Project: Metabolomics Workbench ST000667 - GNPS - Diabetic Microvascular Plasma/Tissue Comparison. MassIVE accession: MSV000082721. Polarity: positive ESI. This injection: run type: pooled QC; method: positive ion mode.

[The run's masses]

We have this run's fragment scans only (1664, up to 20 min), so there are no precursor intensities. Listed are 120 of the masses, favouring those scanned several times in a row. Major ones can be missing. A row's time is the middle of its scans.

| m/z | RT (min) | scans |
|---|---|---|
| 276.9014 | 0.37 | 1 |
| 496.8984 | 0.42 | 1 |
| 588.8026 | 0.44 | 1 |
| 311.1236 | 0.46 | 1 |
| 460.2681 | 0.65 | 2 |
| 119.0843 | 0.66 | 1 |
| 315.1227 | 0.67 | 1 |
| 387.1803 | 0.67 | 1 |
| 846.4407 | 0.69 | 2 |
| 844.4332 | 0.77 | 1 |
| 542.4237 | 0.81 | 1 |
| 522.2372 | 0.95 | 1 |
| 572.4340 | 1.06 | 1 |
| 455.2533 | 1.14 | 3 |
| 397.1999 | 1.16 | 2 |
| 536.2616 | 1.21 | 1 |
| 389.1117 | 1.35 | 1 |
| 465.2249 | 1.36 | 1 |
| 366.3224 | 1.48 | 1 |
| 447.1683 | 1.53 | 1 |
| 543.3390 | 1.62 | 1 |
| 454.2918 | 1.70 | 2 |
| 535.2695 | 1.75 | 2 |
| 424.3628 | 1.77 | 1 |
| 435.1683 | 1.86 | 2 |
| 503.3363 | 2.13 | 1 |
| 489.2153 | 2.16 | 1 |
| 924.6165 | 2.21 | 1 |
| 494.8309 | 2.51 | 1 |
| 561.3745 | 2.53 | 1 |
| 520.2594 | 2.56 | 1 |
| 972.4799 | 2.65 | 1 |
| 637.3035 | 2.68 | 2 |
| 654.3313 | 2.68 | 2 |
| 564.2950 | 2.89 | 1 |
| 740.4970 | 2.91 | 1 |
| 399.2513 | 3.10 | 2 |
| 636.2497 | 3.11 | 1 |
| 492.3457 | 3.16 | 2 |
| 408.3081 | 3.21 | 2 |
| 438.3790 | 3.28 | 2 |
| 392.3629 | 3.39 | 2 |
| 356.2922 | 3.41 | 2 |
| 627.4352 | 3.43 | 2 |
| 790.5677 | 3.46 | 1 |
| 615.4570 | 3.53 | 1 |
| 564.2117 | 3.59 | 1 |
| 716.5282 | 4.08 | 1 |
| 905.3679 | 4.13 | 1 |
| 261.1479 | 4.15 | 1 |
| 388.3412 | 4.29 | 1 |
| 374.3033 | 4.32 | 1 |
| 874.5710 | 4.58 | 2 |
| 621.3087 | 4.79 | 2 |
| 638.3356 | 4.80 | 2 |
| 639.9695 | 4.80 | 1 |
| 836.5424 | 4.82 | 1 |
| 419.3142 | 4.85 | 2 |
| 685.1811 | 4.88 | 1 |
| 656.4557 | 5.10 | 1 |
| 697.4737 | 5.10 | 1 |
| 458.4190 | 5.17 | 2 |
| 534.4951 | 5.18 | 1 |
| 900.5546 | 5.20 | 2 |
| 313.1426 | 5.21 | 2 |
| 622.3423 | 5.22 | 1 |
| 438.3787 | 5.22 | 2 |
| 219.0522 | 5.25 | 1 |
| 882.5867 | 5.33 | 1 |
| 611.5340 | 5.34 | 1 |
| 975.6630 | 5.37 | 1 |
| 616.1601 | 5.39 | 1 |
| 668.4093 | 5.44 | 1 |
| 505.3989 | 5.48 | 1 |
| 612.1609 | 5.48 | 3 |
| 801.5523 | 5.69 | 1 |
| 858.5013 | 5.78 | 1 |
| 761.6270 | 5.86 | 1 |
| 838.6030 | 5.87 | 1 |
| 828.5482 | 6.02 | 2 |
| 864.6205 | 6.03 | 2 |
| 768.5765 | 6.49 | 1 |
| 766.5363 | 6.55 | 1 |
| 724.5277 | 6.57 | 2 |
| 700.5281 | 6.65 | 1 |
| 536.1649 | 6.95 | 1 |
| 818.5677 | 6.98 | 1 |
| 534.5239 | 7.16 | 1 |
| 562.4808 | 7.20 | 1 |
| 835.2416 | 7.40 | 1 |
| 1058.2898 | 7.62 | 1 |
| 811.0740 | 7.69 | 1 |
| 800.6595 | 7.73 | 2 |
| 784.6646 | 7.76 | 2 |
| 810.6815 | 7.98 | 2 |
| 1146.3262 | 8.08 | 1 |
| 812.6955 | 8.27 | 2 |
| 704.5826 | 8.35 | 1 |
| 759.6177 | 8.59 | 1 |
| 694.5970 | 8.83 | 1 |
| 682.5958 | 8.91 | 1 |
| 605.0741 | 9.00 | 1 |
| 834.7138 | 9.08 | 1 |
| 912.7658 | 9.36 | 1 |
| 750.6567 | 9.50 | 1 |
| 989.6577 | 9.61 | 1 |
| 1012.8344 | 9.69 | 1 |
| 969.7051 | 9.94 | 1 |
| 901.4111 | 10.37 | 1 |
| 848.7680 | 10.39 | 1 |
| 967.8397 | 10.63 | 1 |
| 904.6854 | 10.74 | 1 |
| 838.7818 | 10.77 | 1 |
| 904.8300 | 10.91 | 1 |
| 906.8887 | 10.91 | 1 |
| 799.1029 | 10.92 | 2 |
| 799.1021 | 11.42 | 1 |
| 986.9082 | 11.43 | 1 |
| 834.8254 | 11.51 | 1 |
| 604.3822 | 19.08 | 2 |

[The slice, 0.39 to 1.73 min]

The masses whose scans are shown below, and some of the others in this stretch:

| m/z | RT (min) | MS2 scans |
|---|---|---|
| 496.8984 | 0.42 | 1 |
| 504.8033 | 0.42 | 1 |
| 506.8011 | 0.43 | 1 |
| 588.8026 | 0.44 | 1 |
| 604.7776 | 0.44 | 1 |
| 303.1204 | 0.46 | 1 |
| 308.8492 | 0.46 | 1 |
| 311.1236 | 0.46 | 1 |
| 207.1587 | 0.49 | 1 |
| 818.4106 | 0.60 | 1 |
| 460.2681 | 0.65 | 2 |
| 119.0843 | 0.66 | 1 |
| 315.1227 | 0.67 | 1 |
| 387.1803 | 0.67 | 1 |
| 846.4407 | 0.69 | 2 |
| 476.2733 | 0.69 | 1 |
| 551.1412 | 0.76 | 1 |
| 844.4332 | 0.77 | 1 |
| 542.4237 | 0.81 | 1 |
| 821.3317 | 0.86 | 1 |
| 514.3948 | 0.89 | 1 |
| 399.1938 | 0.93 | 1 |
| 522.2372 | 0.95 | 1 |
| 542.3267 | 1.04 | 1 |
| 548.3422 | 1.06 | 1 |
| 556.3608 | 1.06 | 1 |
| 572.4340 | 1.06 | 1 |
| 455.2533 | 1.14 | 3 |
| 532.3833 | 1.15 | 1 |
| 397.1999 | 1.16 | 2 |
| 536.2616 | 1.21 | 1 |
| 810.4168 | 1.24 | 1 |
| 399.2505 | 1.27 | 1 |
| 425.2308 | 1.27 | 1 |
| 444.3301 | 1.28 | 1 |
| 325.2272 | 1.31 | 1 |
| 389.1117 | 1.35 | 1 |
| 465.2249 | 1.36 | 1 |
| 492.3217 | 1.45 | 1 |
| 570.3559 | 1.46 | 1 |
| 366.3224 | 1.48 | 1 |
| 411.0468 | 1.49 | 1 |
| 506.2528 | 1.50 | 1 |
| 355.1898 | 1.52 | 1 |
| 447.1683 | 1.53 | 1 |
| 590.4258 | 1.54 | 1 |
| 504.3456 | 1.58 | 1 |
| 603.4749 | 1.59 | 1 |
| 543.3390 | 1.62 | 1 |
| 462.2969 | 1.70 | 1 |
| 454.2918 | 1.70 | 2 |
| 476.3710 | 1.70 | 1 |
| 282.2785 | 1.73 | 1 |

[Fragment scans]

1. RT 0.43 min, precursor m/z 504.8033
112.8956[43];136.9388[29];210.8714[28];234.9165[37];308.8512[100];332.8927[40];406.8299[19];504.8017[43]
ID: Reads as inorganic or metal-containing ion.

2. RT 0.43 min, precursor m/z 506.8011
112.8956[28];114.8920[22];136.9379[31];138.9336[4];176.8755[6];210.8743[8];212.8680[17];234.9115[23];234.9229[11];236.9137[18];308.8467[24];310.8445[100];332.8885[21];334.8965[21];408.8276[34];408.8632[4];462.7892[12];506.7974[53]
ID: Reads as inorganic or metal-containing ion.

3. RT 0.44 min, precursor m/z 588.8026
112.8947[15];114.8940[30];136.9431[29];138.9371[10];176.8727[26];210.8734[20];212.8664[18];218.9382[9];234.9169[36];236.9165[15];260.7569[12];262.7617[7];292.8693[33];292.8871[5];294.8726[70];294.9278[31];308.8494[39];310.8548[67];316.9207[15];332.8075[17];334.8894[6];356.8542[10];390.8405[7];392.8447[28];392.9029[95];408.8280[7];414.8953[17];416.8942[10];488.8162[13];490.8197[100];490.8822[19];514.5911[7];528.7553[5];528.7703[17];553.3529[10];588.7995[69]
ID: Reads as inorganic or metal-containing ion.

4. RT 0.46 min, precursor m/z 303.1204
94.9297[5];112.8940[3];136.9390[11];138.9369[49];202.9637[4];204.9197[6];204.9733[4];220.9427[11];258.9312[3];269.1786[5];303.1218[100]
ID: Ion formula probably C15H20NaO5+. Another ion of the same compound would help confirm this.

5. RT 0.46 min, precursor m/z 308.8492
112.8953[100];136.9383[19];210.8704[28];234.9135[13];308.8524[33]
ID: Reads as inorganic or metal-containing ion.

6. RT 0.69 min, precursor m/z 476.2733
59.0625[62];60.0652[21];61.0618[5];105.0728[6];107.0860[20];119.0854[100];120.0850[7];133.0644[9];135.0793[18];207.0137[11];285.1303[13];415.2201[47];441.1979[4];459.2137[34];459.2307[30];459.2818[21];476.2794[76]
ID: Fragments with one fitting formula: 119.0854 C9H11+, 107.0860 C8H11+.

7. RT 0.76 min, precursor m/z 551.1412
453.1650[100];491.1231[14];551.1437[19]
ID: Losses from the precursor: C2H4O2 to 491.1231, H3PO4 to 453.1650.

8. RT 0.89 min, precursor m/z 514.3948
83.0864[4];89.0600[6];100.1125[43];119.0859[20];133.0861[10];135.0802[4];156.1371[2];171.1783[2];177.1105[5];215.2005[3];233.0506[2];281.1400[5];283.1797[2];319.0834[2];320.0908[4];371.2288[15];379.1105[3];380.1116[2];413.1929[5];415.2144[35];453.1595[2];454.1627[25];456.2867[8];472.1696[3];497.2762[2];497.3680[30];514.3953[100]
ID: Ion formula probably C25H56NO9+. A better scan would help confirm this.
Peak assignments:
  83.0864 C6H11+
  89.0600 C4H9O2+
  119.0859 C9H11+
  133.0861 C6H13O3+
  135.0802 C9H11O+
  215.2005 C13H27O2+
  371.2288 C16H35O9+
  497.3680 C25H53O9+ loss of NH3
  514.3953 precursor

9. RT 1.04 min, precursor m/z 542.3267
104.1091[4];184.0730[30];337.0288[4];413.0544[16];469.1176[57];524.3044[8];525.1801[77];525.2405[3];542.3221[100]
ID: Ion formula probably C28H49NO7P+. A better scan would help confirm this. Some main peaks are unassigned, so the spectrum may be mixed.

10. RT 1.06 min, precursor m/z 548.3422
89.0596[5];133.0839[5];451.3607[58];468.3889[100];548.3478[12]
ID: Ion formula probably C24H54NO10S+.

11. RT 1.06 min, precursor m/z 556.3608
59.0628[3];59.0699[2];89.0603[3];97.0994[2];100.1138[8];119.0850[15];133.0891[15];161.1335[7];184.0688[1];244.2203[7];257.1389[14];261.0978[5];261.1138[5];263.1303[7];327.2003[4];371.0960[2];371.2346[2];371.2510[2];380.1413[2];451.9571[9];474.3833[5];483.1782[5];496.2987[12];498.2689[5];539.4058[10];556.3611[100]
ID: Fragments with one fitting formula: 161.1335 C12H17+, 119.0850 C9H11+, 89.0603 C4H9O2+. Possible markers: 89.0603 (polyethylene glycol unit). Candidate ion formulas, none certain: C26H55NO9P+ 0.19.

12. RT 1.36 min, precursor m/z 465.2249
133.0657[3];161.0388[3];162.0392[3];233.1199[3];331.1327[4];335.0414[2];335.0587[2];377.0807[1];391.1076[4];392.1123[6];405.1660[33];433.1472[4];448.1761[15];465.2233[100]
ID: Ion C26H34NaO6+, likely [M+Na]+ of C26H34O6; structure open. Another ion of the same compound would help confirm this.
Peak assignments:
  133.0657 C9H9O+
  331.1327 C20H20NaO3+
  405.1660 C23H26NaO5+ loss of C3H8O
  465.2233 precursor

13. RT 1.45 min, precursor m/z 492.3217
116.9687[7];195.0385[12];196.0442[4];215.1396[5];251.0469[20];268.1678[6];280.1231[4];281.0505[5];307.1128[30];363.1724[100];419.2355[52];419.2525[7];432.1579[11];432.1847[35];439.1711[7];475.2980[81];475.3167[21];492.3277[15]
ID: Losses from the precursor: NH3 to 475.2980. Candidate ion formulas, none certain: C27H46N3O3S+ 0.26.

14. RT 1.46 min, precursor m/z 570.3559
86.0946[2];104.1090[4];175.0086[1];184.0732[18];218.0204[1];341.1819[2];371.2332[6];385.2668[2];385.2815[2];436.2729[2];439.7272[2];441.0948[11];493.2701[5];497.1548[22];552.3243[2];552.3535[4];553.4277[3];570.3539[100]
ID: Ion C30H53NO7P+, likely [M+H]+ of C30H52NO7P; structure open.

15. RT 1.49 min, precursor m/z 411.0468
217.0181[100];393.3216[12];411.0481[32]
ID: Candidate ion formulas, none certain: C11H17N4O9P2+ 0.13.

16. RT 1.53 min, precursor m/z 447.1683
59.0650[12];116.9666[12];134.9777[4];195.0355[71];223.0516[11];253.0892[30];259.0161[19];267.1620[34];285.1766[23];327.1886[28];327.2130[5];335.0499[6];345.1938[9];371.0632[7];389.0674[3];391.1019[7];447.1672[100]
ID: Candidate ion formulas, none certain: C21H27N4O5S+ 0.11.

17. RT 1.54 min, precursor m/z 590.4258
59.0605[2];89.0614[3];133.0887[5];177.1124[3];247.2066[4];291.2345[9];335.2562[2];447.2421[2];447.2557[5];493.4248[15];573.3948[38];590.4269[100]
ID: Ion formula probably C31H60NO9+. This spectrum alone may not be enough to confirm it.

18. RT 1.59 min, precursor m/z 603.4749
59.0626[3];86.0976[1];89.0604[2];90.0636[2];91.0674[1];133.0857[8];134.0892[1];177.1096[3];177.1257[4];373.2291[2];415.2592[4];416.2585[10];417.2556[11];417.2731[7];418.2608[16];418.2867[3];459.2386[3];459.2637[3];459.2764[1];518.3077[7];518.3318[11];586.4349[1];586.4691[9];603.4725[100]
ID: Fragments with one fitting formula: 89.0604 C4H9O2+, 86.0976 C5H12N+.

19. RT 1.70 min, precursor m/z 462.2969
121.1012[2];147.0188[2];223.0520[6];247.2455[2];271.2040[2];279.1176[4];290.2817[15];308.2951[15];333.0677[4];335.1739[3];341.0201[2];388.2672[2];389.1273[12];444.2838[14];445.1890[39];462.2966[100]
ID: Ion formula probably C23H45NO6P+. Another ion of the same compound would help confirm this.

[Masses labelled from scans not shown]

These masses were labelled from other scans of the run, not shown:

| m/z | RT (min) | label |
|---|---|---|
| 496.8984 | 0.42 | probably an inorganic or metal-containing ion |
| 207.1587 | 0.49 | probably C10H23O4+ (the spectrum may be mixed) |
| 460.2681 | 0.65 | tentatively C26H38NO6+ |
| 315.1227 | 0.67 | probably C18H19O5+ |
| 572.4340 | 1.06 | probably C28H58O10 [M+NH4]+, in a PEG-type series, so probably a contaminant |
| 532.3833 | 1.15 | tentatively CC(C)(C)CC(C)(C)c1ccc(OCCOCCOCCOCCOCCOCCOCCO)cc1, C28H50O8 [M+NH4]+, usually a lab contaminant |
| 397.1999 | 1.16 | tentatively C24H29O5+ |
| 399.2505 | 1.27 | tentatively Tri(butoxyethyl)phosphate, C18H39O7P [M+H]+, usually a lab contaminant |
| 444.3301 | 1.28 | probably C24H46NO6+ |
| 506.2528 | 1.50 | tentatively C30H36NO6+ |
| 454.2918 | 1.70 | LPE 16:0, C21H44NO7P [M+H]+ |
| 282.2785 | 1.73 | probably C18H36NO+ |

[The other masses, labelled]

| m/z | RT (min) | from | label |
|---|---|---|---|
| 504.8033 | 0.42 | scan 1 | probably an inorganic or metal-containing ion |
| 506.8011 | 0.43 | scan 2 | probably an inorganic or metal-containing ion |
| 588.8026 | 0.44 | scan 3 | probably an inorganic or metal-containing ion |
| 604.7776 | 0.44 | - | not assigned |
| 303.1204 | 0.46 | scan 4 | tentatively C15H20NaO5+ |
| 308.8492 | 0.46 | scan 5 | probably an inorganic or metal-containing ion |
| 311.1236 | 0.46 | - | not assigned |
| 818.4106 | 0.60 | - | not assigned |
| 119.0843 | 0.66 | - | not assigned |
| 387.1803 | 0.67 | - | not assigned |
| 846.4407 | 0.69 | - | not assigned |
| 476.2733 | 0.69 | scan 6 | not assigned |
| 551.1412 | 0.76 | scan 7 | not assigned |
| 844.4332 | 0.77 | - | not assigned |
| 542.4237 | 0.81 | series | likely an ethoxylated polymer, one of a series 44.026 Da apart in neutral mass |
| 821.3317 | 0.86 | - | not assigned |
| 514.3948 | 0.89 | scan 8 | tentatively C25H56NO9+ |
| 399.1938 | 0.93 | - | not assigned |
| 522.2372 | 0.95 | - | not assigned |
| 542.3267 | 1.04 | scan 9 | tentatively C28H49NO7P+ (the spectrum may be mixed) |
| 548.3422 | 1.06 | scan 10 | tentatively C24H54NO10S+ |
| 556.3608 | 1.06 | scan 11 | not assigned |
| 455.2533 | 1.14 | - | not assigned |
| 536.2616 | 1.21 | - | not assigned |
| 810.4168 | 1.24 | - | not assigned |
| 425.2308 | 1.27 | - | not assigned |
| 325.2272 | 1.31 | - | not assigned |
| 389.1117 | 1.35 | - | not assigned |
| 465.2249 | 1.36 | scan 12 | probably C26H34O6 [M+Na]+ |
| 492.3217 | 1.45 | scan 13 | not assigned |
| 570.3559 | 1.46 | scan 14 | probably C30H52NO7P [M+H]+ |
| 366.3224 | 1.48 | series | likely an ethoxylated polymer, one of a series 44.026 Da apart in neutral mass |
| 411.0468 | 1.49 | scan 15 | not assigned |
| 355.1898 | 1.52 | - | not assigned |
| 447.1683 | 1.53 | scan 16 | not assigned |
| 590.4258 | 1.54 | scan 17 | tentatively C31H60NO9+, in a PEG-type series, so probably a contaminant |
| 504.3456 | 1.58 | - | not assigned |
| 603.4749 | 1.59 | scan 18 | not assigned |
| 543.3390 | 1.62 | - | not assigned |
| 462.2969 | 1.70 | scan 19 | tentatively C23H45NO6P+ |
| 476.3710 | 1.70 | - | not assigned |